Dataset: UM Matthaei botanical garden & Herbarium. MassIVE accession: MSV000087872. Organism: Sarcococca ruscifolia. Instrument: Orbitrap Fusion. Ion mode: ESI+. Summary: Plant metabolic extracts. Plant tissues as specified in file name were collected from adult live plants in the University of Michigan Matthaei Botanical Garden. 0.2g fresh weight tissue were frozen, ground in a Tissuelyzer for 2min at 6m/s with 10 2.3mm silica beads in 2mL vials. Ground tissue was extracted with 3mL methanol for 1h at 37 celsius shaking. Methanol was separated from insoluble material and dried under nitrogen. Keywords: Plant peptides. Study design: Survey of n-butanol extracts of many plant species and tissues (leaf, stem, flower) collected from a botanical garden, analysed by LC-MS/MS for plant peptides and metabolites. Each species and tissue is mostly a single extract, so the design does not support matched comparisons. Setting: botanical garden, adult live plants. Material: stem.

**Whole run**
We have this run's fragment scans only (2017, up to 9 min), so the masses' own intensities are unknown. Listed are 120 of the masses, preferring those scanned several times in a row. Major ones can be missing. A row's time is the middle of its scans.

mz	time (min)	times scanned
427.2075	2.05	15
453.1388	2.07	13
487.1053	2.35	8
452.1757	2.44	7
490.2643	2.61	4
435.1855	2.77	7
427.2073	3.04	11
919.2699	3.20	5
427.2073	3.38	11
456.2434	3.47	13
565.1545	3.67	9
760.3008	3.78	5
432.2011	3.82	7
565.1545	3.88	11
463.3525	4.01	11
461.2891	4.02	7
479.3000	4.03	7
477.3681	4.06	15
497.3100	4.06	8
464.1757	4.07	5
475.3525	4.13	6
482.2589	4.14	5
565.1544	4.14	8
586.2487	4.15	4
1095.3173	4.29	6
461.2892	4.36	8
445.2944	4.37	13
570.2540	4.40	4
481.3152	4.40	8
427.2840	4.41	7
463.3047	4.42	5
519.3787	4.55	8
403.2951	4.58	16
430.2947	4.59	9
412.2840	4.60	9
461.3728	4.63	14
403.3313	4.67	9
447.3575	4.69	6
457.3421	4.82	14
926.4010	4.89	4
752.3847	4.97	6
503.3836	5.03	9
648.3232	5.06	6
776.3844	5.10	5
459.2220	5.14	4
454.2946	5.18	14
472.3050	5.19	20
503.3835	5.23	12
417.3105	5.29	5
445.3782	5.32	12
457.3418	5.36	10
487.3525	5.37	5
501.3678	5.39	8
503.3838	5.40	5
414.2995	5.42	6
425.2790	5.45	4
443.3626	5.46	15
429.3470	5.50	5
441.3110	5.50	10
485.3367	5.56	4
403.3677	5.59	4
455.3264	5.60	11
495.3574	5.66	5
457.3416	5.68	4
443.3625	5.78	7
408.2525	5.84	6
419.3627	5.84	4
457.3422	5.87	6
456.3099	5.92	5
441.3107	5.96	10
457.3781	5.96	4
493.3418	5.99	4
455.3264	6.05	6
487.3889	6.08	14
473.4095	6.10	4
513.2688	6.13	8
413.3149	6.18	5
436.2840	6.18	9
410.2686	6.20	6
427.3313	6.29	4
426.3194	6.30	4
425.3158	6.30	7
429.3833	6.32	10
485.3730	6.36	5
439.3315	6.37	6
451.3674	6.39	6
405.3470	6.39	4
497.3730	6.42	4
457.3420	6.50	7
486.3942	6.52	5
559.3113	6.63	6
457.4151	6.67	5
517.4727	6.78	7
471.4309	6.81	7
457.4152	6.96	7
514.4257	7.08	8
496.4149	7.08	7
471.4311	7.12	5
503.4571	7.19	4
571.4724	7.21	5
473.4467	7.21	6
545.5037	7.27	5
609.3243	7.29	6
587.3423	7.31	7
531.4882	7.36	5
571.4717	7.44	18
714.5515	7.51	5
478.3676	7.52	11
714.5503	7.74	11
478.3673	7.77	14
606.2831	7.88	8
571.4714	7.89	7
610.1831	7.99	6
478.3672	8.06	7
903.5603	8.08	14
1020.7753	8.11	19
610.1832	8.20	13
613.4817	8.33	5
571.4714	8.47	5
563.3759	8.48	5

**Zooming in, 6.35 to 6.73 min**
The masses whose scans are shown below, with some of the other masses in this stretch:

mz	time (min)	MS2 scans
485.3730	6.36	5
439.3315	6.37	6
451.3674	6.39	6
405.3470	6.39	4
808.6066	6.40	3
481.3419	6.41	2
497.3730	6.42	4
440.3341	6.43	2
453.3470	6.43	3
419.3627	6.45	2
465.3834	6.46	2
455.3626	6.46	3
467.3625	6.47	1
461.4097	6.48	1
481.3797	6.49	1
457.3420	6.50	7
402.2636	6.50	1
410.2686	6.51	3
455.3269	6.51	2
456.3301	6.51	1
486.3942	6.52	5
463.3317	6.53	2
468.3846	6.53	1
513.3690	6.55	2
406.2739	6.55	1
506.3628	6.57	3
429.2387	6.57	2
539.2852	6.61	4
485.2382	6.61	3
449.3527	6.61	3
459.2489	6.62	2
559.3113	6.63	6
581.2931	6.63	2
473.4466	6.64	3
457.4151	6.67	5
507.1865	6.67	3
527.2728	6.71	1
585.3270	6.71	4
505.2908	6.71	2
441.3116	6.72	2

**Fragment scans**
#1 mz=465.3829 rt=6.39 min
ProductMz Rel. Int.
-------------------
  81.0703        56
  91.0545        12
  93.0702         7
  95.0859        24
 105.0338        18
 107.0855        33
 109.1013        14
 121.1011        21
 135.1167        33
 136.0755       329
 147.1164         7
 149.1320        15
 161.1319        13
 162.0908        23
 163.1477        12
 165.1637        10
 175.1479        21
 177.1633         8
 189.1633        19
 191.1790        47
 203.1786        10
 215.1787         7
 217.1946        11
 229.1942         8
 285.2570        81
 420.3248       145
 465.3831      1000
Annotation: Ion C31H49N2O+, likely [M+H]+ of C31H48N2O; structure open. Likely class: Steroids and steroid derivatives.
Peak formulas, by exact mass: 465.3831 = precursor | 420.3248 = C29H42NO+ (loss of C2H7N) | 285.2570 = C21H33+ | 191.1790 = C14H23+ | 189.1633 = C14H21+ | 175.1479 = C13H19+ | 162.0908 = C10H12NO+ | 161.1319 = C12H17+ | 149.1320 = C11H17+ | 136.0755 = C8H10NO+ | 135.1167 = C10H15+ | 121.1011 = C9H13+ | 109.1013 = C8H13+ | 107.0855 = C8H11+ | 105.0338 = C7H5O+ | 95.0859 = C7H11+ | 81.0703 = C6H9+

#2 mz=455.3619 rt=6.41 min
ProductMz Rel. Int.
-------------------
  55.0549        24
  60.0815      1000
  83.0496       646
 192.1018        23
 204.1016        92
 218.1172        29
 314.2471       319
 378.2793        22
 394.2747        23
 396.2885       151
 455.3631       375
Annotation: Ion formula probably C29H47N2O2+. A better scan would help confirm this.
Peak formulas, by exact mass: 455.3631 = precursor | 396.2885 = C26H38NO2+ (loss of C3H9N) | 314.2471 = C21H32NO+ | 204.1016 = C12H14NO2+ | 83.0496 = C5H7O+ | 60.0815 = C3H10N+

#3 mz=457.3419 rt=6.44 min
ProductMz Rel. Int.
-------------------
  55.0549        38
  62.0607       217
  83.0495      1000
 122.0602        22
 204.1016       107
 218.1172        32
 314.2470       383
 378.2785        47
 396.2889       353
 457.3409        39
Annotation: Ion C28H45N2O3+, likely [M+H]+ of C28H44N2O3; structure open.
Peak formulas, by exact mass: 457.3409 = precursor | 396.2889 = C26H38NO2+ (loss of C2H7NO) | 378.2785 = C26H36NO+ | 314.2470 = C21H32NO+ | 204.1016 = C12H14NO2+ | 83.0495 = C5H7O+ | 62.0607 = C2H8NO+

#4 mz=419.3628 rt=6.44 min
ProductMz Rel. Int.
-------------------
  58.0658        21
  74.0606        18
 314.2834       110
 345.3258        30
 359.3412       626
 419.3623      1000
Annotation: Ion C26H47N2O2+, likely [M+H]+ of C26H46N2O2; structure open. Likely class: Steroids and steroid derivatives.
Peak formulas, by exact mass: 419.3623 = precursor | 359.3412 = C24H43N2+ (loss of C2H4O2) | 345.3258 = C23H41N2+ (loss of C3H6O2) | 314.2834 = C22H36N+

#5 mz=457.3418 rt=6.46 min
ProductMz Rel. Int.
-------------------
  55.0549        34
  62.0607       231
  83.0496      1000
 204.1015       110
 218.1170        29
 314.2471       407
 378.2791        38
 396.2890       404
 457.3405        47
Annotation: Ion C28H45N2O3+, likely [M+H]+ of C28H44N2O3; structure open. Likely class: Steroids and steroid derivatives.
Peak formulas, by exact mass: 457.3405 = precursor | 396.2890 = C26H38NO2+ (loss of C2H7NO) | 314.2471 = C21H32NO+ | 204.1015 = C12H14NO2+ | 83.0496 = C5H7O+ | 62.0607 = C2H8NO+

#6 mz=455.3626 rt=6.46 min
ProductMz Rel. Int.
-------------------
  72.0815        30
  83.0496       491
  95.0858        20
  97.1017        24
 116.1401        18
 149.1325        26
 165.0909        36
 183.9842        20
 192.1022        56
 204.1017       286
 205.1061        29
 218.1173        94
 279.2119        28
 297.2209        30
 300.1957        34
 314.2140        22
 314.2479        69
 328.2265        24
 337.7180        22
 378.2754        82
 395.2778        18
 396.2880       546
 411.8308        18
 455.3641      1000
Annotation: Ion formula probably C29H47N2O2+.
Peak formulas, by exact mass: 455.3641 = precursor | 328.2265 = C21H30NO2+ | 314.2479 = C21H32NO+ | 300.1957 = C19H26NO2+ | 297.2209 = C21H29O+ | 218.1173 = C13H16NO2+ | 204.1017 = C12H14NO2+ | 192.1022 = C11H14NO2+ | 165.0909 = C10H13O2+ | 149.1325 = C11H17+ | 97.1017 = C7H13+ | 83.0496 = C5H7O+ | 72.0815 = C4H10N+

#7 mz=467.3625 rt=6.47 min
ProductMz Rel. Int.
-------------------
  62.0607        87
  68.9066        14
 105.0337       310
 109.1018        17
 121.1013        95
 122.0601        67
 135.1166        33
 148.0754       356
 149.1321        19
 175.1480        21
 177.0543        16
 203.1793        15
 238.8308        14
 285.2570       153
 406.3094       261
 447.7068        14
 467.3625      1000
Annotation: Ion C30H47N2O2+, likely [M+H]+ of C30H46N2O2; structure open.
Structure candidates for C30H46N2O2 [M+H]+, most likely first: CC(NC(=O)c1ccccc1)C1CCC2C3CCC4CC([N+](C)(C)[O-])CCC4(C)C3CCC12C (in silico) 0.20 | CC(C1CCC2C3CCC4CC(NC(=O)c5ccccc5)CCC4(C)C3CCC21C)[N+](C)(C)[O-] (in silico) 0.04 | not listed 0.76
Peak formulas, by exact mass: 467.3625 = precursor | 406.3094 = C28H40NO+ (loss of C2H7NO) | 285.2570 = C21H33+ | 203.1793 = C15H23+ | 175.1480 = C13H19+ | 149.1321 = C11H17+ | 148.0754 = C9H10NO+ | 135.1166 = C10H15+ | 122.0601 = C7H8NO+ | 121.1013 = C9H13+ | 109.1018 = C8H13+ | 105.0337 = C7H5O+ | 62.0607 = C2H8NO+

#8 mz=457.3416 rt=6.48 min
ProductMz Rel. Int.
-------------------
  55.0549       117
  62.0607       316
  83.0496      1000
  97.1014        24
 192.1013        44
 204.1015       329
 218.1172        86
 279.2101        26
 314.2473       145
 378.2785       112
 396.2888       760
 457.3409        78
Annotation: Ion C28H45N2O3+, likely [M+H]+ of C28H44N2O3; structure open.
Peak formulas, by exact mass: 457.3409 = precursor | 396.2888 = C26H38NO2+ (loss of C2H7NO) | 378.2785 = C26H36NO+ | 314.2473 = C21H32NO+ | 218.1172 = C13H16NO2+ | 204.1015 = C12H14NO2+ | 192.1013 = C11H14NO2+ | 83.0496 = C5H7O+ | 62.0607 = C2H8NO+ | 55.0549 = C4H7+

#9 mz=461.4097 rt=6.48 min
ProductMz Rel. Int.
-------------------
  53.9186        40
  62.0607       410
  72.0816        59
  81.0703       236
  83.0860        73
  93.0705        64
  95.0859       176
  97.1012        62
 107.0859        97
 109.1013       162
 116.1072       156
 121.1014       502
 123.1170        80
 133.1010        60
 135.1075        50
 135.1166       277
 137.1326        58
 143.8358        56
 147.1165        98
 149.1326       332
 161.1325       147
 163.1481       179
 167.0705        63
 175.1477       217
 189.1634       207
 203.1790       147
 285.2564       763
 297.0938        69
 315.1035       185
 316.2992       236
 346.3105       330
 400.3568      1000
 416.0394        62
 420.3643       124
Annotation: Small ions: 167.0705 C9H11O3+, 163.1481 C12H19+, 161.1325 C12H17+, 149.1326 C11H17+, 147.1165 C11H15+, 137.1326 C10H17+, 135.1166 C10H15+, 133.1010 C10H13+, 123.1170 C9H15+, 121.1014 C9H13+, 116.1072 C6H14NO+, 109.1013 C8H13+, 107.0859 C8H11+, 97.1012 C7H13+, 95.0859 C7H11+. Formula: undetermined. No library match.

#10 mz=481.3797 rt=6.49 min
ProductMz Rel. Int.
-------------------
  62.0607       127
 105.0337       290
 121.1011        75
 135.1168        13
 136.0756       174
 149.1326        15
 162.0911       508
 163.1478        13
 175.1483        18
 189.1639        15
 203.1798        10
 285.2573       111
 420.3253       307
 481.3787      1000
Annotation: Small ions: 136.0756 C8H10NO+, 121.1011 C9H13+. Formula: undetermined. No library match.

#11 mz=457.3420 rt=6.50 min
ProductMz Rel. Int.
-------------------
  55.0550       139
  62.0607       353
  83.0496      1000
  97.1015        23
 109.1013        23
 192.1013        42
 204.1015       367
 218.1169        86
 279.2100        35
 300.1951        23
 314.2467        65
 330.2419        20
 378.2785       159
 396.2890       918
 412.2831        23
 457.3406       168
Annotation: Ion C28H45N2O3+, likely [M+H]+ of C28H44N2O3; structure open.
Peak formulas, by exact mass: 457.3406 = precursor | 396.2890 = C26H38NO2+ (loss of C2H7NO) | 378.2785 = C26H36NO+ | 314.2467 = C21H32NO+ | 218.1169 = C13H16NO2+ | 204.1015 = C12H14NO2+ | 192.1013 = C11H14NO2+ | 83.0496 = C5H7O+ | 62.0607 = C2H8NO+ | 55.0550 = C4H7+

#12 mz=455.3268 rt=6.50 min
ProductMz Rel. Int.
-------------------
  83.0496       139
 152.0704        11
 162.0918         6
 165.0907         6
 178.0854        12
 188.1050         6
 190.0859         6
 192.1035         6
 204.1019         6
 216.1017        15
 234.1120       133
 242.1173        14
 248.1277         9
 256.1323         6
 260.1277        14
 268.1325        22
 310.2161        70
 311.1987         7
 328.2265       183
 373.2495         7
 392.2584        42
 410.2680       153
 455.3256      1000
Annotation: Small ions: 152.0704 C8H10NO2+, 83.0496 C5H7O+. Formula candidates: C28H43N2O3+, score 0.35. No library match.

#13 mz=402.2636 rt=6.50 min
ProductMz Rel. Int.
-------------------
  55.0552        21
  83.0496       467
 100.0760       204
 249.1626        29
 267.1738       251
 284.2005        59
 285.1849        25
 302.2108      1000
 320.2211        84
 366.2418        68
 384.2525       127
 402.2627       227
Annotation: Ion C24H36NO4+, likely [M+H]+ of C24H35NO4; structure open.
Peak formulas, by exact mass: 402.2627 = precursor | 384.2525 = C24H34NO3+ (loss of H2O) | 366.2418 = C24H32NO2+ (loss of 2 H2O) | 320.2211 = C19H30NO3+ (loss of C5H6O) | 302.2108 = C19H28NO2+ | 284.2005 = C19H26NO+ | 267.1738 = C19H23O+ | 100.0760 = C5H10NO+ | 83.0496 = C5H7O+

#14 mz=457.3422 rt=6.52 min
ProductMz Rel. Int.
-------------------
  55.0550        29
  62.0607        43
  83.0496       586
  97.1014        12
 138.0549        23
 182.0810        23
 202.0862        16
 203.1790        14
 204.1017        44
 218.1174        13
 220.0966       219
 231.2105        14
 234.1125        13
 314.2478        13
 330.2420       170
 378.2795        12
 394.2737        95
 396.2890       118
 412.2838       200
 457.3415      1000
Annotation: Ion formula probably C28H45N2O3+.
Structure candidates for C28H44N2O3 [M+H]+, most likely first: CC(C)=CC(=O)NC1=CCC2(C)C(CCC3C2CCC2(C)C3CC(O)C2C(C)N(C)C)C1=O 0.06 | CC(C)=CC(=O)NC1=CCC2(C)C(CC(O)C3C2CCC2(C)C3CCC2C(C)N(C)C)C1=O 0.05 | not listed 0.89
Peak formulas, by exact mass: 457.3415 = precursor | 412.2838 = C26H38NO3+ (loss of C2H7N) | 396.2890 = C26H38NO2+ (loss of C2H7NO) | 394.2737 = C26H36NO2+ | 330.2420 = C21H32NO2+ | 220.0966 = C12H14NO3+ | 204.1017 = C12H14NO2+ | 83.0496 = C5H7O+ | 62.0607 = C2H8NO+ | 55.0550 = C4H7+

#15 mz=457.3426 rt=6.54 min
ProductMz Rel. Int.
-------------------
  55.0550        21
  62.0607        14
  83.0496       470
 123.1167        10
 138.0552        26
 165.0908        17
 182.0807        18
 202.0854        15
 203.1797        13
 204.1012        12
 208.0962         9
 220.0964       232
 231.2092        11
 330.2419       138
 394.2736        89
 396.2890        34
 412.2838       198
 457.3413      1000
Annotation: Ion formula probably C28H45N2O3+.
Structure candidates for C28H44N2O3 [M+H]+, most likely first: CC(C)=CC(=O)NC1=CCC2(C)C(CCC3C2CCC2(C)C3CC(O)C2C(C)N(C)C)C1=O 0.06 | CC(C)=CC(=O)NC1=CCC2(C)C(CC(O)C3C2CCC2(C)C3CCC2C(C)N(C)C)C1=O 0.05 | not listed 0.89
Peak formulas, by exact mass: 457.3413 = precursor | 412.2838 = C26H38NO3+ (loss of C2H7N) | 396.2890 = C26H38NO2+ (loss of C2H7NO) | 394.2736 = C26H36NO2+ | 330.2419 = C21H32NO2+ | 220.0964 = C12H14NO3+ | 138.0552 = C7H8NO2+ | 83.0496 = C5H7O+ | 55.0550 = C4H7+

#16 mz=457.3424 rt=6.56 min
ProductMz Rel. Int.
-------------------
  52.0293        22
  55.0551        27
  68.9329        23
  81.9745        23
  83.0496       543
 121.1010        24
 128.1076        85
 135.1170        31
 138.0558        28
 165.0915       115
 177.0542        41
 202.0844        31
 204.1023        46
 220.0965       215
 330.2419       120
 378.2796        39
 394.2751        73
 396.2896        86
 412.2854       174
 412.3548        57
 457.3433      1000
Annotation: Ion formula probably C28H45N2O3+.
Structure candidates for C28H44N2O3 [M+H]+, most likely first: CC(C)=CC(=O)NC1=CCC2(C)C(CCC3C2CCC2(C)C3CC(O)C2C(C)N(C)C)C1=O 0.06 | CC(C)=CC(=O)NC1=CCC2(C)C(CC(O)C3C2CCC2(C)C3CCC2C(C)N(C)C)C1=O 0.05 | not listed 0.89
Peak formulas, by exact mass: 457.3433 = precursor | 412.2854 = C26H38NO3+ (loss of C2H7N) | 396.2896 = C26H38NO2+ (loss of C2H7NO) | 378.2796 = C26H36NO+ | 330.2419 = C21H32NO2+ | 220.0965 = C12H14NO3+ | 204.1023 = C12H14NO2+ | 177.0542 = C10H9O3+ | 165.0915 = C10H13O2+ | 138.0558 = C7H8NO2+ | 135.1170 = C10H15+ | 128.1076 = C7H14NO+ | 121.1010 = C9H13+ | 83.0496 = C5H7O+ | 55.0551 = C4H7+

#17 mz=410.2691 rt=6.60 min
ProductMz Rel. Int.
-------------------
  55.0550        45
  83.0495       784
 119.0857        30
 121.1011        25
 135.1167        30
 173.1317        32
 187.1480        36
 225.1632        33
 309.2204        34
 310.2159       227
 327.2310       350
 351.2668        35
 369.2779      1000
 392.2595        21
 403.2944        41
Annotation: Ion formula probably C26H36NO3+. A better scan would help confirm this.
Peak formulas, by exact mass: 327.2310 = C22H31O2+ (loss of C4H5NO) | 310.2159 = C21H28NO+ | 83.0495 = C5H7O+ | 55.0550 = C4H7+

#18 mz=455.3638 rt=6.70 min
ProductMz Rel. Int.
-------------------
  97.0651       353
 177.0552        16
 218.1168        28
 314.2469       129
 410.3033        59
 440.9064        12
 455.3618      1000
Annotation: Small ions: 97.0651 C6H9O+. Formula candidates: C29H47N2O2+, score 0.21. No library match.

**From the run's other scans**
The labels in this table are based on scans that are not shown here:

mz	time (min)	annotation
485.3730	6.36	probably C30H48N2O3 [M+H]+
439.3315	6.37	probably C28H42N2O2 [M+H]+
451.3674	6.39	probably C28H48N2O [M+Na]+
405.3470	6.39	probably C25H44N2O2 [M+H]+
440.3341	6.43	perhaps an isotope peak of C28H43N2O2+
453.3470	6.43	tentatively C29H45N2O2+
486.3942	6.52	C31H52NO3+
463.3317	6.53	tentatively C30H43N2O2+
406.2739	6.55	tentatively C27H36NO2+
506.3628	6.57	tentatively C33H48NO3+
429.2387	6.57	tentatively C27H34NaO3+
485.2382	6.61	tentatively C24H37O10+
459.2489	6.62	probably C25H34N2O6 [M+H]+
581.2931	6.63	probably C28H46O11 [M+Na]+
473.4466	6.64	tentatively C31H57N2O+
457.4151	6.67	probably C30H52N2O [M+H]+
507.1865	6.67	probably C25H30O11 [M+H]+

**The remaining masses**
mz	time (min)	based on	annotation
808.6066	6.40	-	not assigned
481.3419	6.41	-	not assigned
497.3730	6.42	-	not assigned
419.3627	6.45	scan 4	probably C26H46N2O2 [M+H]+
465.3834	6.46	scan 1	probably C31H48N2O [M+H]+
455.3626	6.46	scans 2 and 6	tentatively C29H47N2O2+
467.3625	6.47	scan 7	probably C30H46N2O2 [M+H]+
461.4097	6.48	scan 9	not assigned
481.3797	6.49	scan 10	not assigned
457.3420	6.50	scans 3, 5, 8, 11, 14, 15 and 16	probably C28H44N2O3 [M+H]+
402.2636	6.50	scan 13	probably C24H35NO4 [M+H]+
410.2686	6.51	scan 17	tentatively C26H36NO3+
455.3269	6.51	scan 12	not assigned
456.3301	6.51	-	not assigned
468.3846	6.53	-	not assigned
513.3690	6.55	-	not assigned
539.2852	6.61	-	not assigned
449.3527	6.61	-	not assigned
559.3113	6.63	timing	probably [M+H]+ of the molecule that gives 581.2931 (C28H46O11)
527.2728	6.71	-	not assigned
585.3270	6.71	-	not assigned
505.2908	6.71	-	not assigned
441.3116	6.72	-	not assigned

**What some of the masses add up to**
- At 6.63 min, 2 masses probably come from one molecule, C28H46O11: 581.2931 [M+Na]+ and 559.3113 [M+H]+.